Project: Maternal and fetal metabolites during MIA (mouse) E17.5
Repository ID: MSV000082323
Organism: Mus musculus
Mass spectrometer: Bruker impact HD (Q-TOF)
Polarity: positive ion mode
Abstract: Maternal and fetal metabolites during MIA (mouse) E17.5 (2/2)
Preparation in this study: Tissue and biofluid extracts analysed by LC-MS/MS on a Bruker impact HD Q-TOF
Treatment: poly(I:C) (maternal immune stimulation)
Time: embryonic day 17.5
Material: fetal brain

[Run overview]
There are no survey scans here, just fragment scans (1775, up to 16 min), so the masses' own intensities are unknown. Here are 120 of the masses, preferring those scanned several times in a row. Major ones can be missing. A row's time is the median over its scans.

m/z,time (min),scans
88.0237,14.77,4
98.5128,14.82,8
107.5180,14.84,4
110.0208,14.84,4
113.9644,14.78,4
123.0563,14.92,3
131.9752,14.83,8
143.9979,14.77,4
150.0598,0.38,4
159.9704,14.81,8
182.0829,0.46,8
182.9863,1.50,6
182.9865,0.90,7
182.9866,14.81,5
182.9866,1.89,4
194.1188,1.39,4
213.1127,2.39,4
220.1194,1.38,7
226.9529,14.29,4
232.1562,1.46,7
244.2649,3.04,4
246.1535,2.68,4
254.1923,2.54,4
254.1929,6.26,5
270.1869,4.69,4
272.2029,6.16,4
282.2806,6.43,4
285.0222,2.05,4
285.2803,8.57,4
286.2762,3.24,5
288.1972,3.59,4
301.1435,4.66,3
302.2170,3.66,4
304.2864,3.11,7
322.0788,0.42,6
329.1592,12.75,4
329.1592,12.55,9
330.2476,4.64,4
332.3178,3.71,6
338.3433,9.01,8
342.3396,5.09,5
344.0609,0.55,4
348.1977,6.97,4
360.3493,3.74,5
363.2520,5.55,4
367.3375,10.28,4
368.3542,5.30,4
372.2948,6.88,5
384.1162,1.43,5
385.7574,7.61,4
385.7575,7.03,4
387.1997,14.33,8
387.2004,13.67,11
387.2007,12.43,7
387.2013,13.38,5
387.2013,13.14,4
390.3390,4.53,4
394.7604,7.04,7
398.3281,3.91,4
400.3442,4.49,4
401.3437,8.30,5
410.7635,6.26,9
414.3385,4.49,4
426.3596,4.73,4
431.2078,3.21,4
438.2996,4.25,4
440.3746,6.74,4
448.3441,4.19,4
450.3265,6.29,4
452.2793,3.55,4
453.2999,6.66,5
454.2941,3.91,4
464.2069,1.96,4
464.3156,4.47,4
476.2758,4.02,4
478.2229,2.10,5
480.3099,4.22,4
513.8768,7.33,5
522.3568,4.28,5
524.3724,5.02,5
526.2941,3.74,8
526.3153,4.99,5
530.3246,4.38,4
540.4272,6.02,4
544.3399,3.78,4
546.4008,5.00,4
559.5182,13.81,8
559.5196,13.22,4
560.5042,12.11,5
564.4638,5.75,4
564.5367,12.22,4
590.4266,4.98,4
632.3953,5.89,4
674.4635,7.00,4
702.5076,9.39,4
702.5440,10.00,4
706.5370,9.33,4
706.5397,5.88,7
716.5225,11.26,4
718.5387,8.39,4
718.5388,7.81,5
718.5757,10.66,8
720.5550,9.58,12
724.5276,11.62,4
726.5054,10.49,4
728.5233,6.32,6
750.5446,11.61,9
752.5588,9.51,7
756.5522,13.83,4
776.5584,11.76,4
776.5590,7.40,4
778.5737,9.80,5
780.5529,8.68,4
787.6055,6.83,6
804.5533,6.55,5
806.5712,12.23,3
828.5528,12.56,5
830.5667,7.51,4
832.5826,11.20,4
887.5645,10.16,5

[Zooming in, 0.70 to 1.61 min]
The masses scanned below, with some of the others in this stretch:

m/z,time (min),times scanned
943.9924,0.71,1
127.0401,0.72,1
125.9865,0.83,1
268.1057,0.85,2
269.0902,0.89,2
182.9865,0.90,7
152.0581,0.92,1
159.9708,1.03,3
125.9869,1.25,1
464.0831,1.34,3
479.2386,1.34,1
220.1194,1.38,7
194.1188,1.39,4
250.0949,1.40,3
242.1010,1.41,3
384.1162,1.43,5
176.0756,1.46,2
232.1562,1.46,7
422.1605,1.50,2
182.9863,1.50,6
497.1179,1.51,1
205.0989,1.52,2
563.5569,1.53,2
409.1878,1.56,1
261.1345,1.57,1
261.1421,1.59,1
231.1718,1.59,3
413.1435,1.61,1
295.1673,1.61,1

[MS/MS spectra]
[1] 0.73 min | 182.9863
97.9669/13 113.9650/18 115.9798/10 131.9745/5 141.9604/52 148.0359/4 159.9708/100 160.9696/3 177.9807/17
Likely inorganic or metal-containing ion.

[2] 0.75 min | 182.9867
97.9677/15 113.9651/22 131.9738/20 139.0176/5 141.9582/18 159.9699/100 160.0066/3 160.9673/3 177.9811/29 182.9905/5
Likely inorganic or metal-containing ion.

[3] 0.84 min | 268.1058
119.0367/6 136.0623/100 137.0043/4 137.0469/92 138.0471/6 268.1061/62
Likely Adenosine, Nc1ncnc2c1ncn2C1OC(CO)C(O)C1O (C10H13N5O4, [M+H]+). Likely class: Purine nucleosides.
Fragment ions:
  268.1061 = precursor
  137.0469 = C5H5N4O+
  136.0623 = C5H6N5+ protonated adenine
  119.0367 = C5H3N4+
Ranked candidates for C10H13N5O4 [M+H]+:
  Adenosine, Nc1ncnc2c1ncn2C1OC(CO)C(O)C1O, p=0.80
  other, p=0.20

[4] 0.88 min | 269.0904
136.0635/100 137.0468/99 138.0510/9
Likely Inosine, O=c1nc[nH]c2c1ncn2C1OC(CO)C(O)C1O (C10H12N4O5, [M+H]+). Likely class: Purine nucleosides.
Fragment ions:
  137.0468 = C5H5N4O+ (*n1cnc2c(=O)nc[nH]c21)
Ranked candidates for C10H12N4O5 [M+H]+:
  Inosine, O=c1nc[nH]c2c1ncn2C1OC(CO)C(O)C1O, p=0.90
  other, p=0.10

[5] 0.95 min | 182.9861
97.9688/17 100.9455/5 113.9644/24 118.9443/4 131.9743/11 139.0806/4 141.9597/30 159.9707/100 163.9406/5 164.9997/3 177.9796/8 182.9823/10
Likely inorganic or metal-containing ion.

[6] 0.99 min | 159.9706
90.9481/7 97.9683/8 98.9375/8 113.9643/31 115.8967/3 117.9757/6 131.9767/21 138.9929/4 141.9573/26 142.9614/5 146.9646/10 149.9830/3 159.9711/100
Likely inorganic or metal-containing ion.

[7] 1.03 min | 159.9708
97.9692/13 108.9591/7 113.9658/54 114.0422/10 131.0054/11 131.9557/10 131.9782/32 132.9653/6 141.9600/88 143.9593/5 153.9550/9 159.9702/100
Likely inorganic or metal-containing ion.

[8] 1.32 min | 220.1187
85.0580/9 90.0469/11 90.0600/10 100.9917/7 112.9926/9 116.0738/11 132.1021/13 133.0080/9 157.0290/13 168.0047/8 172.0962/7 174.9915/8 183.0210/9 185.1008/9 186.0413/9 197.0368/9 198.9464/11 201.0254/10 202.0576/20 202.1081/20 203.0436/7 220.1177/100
Tentative composition C9H18NO5+.

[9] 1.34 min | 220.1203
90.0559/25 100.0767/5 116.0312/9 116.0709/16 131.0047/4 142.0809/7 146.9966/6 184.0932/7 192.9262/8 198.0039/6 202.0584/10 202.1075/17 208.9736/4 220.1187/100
C9H18NO5+; most likely C9H17NO5 as [M+H]+. No structure assigned.
Fragment ions:
  220.1187 = precursor
  202.1075 = C9H16NO4+ loss of H2O
  116.0709 = C5H10NO2+
  100.0767 = C5H10NO+
  90.0559 = C3H8NO2+
Ranked candidates for C9H17NO5 [M+H]+:
  pantothenic acid, CC(C)(CO)C(O)C(=O)NCCC(=O)O, p=0.33
  other, p=0.67

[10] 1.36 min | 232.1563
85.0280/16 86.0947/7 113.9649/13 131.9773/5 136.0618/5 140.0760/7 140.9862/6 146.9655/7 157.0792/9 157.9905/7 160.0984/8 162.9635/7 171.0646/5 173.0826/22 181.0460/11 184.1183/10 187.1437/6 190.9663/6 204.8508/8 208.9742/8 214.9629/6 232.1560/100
Ion formula C11H22NO4+; adduct and structure open. This scan alone may not settle the call.

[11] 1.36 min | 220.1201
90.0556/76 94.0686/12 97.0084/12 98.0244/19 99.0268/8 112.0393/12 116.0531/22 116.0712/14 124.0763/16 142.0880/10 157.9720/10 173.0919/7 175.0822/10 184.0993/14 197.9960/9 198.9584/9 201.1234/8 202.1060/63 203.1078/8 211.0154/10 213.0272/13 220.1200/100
[M+H]+ of C9H17NO5; best candidate, uncertain: pantothenic acid, CC(C)(CO)C(O)C(=O)NCCC(=O)O.
Fragment ions:
  220.1200 = precursor
  202.1060 = C9H16NO4+ loss of H2O
  184.0993 = C9H14NO3+ loss of 2 H2O
  142.0880 = C7H12NO2+ loss of C2H6O3
  124.0763 = C7H10NO+
  116.0712 = C5H10NO2+
  112.0393 = C5H6NO2+
  98.0244 = C4H4NO2+
  90.0556 = C3H8NO2+
Ranked candidates for C9H17NO5 [M+H]+:
  pantothenic acid, CC(C)(CO)C(O)C(=O)NCCC(=O)O, p=0.56
  2-[(2,4-dihydroxy-3,3-dimethylbutanoyl)amino]propanoic acid, CC(NC(=O)C(O)C(C)(C)CO)C(=O)O, p=0.03
  other, p=0.41

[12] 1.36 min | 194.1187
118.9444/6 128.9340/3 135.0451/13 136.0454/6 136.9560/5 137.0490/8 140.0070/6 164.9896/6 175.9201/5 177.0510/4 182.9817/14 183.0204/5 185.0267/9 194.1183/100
Tentative composition C11H16NO2+. This scan alone may not settle the call.

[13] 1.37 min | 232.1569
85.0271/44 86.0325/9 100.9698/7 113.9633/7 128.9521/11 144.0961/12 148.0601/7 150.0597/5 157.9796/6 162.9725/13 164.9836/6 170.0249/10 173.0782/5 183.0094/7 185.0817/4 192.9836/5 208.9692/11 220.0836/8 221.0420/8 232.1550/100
Tentative composition C11H22NO4+.

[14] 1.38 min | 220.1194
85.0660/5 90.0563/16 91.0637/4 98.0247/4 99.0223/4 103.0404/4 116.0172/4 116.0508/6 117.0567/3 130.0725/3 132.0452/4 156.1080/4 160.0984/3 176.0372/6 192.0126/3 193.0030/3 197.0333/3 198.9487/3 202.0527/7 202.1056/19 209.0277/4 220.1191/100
C9H18NO5+; most likely C9H17NO5 as [M+H]+. No structure assigned.

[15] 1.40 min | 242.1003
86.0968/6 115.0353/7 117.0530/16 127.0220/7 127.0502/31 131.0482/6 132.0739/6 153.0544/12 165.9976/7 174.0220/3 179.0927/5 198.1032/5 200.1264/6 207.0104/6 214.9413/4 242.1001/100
Elutes with scan 11, and the two masses fit one molecule, C9H17NO5, as [M+H]+ there and [M+Na]+ here. The ion is then C9H17NNaO5+.

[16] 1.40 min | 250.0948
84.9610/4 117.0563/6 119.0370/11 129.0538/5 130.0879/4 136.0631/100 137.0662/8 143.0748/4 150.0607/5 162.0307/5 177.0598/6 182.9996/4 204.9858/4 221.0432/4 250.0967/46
C10H12N5O3+; most likely C10H11N5O3 as [M+H]+. No structure assigned. This scan alone may not settle the call.
Fragment ions:
  250.0967 = precursor
  162.0307 = C7H4N3O2+ loss of C3H8N2O
  136.0631 = C5H6N5+
  117.0563 = C5H9O3+
Ranked candidates for C10H11N5O3 [M+H]+:
  Nc1ncnc2c1ncn2C1OC(CO)C=C1O, p=0.08
  Nc1ncnc2c1ncn2C1C=C(O)C(CO)O1 (in silico), p=0.05
  Nc1ncnc2c1ncn2C1OC(CO)C2OC21, p=0.03
  other, p=0.84

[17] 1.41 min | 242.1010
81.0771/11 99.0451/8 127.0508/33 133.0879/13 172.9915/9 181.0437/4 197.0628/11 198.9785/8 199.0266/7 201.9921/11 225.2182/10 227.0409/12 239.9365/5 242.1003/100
Appears at about the same time as scan 11, and together they fit one molecule, C9H17NO5, as [M+H]+ there and [M+Na]+ here. That would make the ion C9H17NNaO5+.

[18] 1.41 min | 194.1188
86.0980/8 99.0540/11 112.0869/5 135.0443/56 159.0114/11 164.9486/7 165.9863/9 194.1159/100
Tentative composition C11H16NO2+.
Fragment ions:
  135.0443 = C8H7O2+ loss of C3H9N
  86.0980 = C5H12N+
Ranked candidates for C11H15NO2 [M+H]+:
  1,3-Benzodioxolylbutanamine, CCC(N)Cc1ccc2c(c1)OCO2, p=0.08
  N-(1,3-benzodioxol-5-ylmethyl)propan-2-amine, CC(C)NCc1ccc2c(c1)OCO2, p=0.03
  other, p=0.89

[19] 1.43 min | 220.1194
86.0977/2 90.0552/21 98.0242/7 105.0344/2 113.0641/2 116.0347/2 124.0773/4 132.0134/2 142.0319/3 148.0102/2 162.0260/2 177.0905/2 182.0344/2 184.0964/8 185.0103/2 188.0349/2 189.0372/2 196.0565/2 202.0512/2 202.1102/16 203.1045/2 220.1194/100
Likely pantothenic acid, CC(C)(CO)C(O)C(=O)NCCC(=O)O (C9H17NO5, [M+H]+). Likely class: Organooxygen compounds.
Fragment ions:
  220.1194 = precursor
  202.1102 = C9H16NO4+ loss of H2O
  184.0964 = C9H14NO3+ loss of 2 H2O
  124.0773 = C7H10NO+
  116.0347 = C4H6NO3+ (*C(=O)NCCC(=O)O)
  105.0344 = C7H5O+
  98.0242 = C4H4NO2+
  90.0552 = C3H8NO2+
  86.0977 = C5H12N+
Ranked candidates for C9H17NO5 [M+H]+:
  pantothenic acid, CC(C)(CO)C(O)C(=O)NCCC(=O)O, p=0.84
  other, p=0.16

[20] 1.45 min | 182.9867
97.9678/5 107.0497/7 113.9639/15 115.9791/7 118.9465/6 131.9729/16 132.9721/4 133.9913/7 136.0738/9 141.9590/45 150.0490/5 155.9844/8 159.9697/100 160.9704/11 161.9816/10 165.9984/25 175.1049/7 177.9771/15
Likely inorganic or metal-containing ion.

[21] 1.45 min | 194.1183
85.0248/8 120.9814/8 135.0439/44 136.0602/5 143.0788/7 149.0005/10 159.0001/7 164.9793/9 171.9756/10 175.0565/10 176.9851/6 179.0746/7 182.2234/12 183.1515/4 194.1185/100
Tentative composition C11H16NO2+.

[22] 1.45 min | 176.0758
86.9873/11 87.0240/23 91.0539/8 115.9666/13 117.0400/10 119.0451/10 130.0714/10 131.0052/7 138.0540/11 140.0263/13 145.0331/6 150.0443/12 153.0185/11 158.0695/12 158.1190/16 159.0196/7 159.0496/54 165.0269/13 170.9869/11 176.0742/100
Ion formula C7H14NO2S+; adduct and structure open. This scan alone may not settle the call.

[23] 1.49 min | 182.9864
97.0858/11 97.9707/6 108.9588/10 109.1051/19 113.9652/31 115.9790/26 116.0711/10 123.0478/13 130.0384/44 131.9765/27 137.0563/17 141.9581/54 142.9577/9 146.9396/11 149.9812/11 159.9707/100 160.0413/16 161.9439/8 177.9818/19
Likely inorganic or metal-containing ion.

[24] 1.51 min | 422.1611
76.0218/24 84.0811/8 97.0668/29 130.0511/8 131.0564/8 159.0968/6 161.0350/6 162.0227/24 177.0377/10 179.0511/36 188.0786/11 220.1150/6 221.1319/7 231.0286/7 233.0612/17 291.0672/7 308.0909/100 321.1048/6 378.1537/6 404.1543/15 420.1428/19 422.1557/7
C16H28N3O8S+; most likely C16H27N3O8S as [M+H]+. No structure assigned. Likely class: Carboxylic acids and derivatives.
Fragment ions:
  404.1543 = C16H26N3O7S+ loss of H2O
  321.1048 = C13H21O7S+
  233.0612 = C8H13N2O4S+
  177.0377 = C10H9OS+
  162.0227 = C5H8NO3S+
  161.0350 = C8H5N2O2+
  159.0968 = C7H15N2S+
  130.0511 = C5H8NO3+
  97.0668 = C6H9O+
  84.0811 = C5H10N+
  76.0218 = C2H6NS+
Ranked candidates for C16H27N3O8S [M+H]+:
  CCC(O)C(CC=O)SCC(NC(=O)CCC(N)C(=O)O)C(=O)NCC(=O)O (in silico), p=0.11
  other, p=0.89

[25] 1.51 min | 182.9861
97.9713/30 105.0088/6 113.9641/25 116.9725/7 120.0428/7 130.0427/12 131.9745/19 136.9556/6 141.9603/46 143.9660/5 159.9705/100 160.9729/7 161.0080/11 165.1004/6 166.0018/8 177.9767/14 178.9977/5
Likely inorganic or metal-containing ion.

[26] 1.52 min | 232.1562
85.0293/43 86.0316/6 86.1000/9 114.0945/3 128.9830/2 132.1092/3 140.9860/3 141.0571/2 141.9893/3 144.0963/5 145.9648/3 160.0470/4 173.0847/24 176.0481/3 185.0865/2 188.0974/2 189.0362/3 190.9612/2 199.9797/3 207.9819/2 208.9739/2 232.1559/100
Ion formula C11H22NO4+; adduct and structure open.

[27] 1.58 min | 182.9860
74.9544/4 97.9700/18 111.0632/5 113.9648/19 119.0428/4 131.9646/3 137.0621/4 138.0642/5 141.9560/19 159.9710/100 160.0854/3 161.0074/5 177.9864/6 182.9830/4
Likely inorganic or metal-containing ion.

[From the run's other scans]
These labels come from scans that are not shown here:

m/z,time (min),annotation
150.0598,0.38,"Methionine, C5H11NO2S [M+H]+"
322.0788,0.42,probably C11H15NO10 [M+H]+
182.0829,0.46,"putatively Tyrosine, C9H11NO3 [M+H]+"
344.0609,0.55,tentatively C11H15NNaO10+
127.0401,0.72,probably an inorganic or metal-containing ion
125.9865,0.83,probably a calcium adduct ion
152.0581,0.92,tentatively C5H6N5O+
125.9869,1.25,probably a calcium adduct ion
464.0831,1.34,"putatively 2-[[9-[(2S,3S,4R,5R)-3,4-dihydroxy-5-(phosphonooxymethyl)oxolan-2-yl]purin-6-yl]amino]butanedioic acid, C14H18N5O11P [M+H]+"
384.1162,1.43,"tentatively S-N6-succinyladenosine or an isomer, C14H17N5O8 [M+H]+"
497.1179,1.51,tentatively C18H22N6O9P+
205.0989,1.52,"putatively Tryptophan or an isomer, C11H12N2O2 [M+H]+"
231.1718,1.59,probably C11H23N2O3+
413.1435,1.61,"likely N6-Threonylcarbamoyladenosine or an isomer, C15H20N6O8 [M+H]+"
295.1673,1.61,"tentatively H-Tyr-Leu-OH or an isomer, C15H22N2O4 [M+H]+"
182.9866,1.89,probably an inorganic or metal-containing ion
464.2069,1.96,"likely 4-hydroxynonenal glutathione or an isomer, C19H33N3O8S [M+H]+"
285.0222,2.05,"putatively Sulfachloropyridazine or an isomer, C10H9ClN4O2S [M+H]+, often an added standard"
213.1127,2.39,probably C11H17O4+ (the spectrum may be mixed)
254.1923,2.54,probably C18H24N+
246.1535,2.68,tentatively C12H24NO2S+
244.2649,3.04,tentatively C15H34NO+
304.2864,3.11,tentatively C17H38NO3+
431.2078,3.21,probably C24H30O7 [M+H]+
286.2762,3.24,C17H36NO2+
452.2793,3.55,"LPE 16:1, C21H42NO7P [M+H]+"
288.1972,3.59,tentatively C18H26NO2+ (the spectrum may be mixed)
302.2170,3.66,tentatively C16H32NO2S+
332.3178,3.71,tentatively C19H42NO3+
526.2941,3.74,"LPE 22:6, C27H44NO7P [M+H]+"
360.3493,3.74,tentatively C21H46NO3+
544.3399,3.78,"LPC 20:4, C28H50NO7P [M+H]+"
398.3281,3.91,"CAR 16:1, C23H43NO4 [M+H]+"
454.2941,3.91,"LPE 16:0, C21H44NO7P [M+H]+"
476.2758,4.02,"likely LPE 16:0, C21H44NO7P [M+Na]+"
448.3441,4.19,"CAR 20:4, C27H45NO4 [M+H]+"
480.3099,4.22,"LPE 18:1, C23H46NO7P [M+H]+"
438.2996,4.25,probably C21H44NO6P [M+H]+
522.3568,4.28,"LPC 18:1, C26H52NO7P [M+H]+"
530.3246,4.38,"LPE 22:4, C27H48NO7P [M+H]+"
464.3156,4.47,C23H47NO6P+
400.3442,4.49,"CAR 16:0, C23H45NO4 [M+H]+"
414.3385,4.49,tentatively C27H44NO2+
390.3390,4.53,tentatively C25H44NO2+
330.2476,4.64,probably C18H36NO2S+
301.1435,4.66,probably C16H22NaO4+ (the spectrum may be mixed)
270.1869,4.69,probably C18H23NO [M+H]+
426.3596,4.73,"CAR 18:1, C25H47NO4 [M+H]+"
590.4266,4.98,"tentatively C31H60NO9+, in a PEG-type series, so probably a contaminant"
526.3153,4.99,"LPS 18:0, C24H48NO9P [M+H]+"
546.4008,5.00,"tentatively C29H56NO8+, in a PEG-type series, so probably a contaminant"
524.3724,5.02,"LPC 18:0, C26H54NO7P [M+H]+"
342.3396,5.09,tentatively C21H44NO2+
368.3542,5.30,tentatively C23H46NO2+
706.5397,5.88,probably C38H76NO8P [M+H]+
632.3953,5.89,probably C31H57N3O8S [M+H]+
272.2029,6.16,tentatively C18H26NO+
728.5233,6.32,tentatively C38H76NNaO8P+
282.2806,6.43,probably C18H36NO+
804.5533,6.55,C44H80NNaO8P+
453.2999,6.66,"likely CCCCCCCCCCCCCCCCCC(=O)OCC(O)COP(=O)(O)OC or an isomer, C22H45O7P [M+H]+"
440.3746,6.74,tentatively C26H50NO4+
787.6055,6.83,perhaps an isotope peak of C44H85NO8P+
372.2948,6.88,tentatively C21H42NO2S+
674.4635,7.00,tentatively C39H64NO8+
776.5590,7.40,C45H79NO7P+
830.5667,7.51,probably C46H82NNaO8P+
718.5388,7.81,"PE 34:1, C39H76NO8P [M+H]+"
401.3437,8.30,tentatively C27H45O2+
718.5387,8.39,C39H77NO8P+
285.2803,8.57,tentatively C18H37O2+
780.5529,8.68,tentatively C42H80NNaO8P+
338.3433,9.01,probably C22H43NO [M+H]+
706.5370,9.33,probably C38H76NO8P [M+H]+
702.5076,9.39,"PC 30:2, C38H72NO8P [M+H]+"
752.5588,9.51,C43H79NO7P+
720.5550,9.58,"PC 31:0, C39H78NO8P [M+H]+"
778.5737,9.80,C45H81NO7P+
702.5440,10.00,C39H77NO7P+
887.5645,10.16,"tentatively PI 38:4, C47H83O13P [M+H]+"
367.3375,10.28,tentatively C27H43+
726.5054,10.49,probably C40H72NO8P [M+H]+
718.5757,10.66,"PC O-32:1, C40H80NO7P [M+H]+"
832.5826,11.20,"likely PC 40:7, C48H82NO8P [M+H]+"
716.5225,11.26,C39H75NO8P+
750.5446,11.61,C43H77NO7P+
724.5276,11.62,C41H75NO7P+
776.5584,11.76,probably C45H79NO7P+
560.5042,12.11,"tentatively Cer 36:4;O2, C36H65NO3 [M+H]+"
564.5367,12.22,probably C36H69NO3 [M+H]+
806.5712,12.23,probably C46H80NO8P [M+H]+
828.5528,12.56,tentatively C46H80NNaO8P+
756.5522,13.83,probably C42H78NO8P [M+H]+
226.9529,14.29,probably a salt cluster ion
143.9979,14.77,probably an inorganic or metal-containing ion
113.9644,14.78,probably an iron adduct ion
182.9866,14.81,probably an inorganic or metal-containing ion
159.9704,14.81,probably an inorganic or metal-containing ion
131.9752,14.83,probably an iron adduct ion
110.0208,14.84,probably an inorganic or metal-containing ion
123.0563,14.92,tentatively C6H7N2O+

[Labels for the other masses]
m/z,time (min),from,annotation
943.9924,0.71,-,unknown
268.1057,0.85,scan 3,"likely Adenosine, C10H13N5O4 [M+H]+"
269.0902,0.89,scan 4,"likely Inosine, C10H12N4O5 [M+H]+"
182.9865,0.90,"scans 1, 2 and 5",probably an inorganic or metal-containing ion
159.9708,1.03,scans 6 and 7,probably an inorganic or metal-containing ion
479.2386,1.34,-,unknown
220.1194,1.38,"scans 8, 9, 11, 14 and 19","likely pantothenic acid, C9H17NO5 [M+H]+"
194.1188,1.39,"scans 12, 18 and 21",tentatively C11H16NO2+
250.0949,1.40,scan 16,probably C10H11N5O3 [M+H]+
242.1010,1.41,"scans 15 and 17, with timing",probably [M+Na]+ of the molecule that gives 220.1194 (likely pantothenic acid)
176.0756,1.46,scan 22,probably C7H14NO2S+
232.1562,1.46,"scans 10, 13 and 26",probably C11H22NO4+
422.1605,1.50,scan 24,probably C16H27N3O8S [M+H]+
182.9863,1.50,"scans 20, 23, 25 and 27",probably an inorganic or metal-containing ion
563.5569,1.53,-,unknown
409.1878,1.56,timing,probably [2M+H]+ of the molecule that gives 205.0989 (putatively Tryptophan or an isomer)
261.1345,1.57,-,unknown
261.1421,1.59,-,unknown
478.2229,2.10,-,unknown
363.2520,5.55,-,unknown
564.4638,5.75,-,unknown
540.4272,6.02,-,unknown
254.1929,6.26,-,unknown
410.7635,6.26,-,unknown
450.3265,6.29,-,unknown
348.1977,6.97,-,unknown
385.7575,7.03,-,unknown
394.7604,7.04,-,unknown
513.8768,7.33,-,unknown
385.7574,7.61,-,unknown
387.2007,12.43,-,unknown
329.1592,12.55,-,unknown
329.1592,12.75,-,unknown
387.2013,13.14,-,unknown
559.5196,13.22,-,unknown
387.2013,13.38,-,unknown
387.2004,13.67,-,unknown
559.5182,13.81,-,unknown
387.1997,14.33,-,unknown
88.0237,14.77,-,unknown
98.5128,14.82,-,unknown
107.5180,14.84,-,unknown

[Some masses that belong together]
- At 1.38 min, 2 masses probably come from one molecule, likely pantothenic acid (C9H17NO5): 220.1194 [M+H]+ and 242.1010 [M+Na]+.
- At 1.52 min, 2 masses probably come from one molecule, putatively Tryptophan or an isomer (C11H12N2O2): 205.0989 [M+H]+ and 409.1878 [2M+H]+.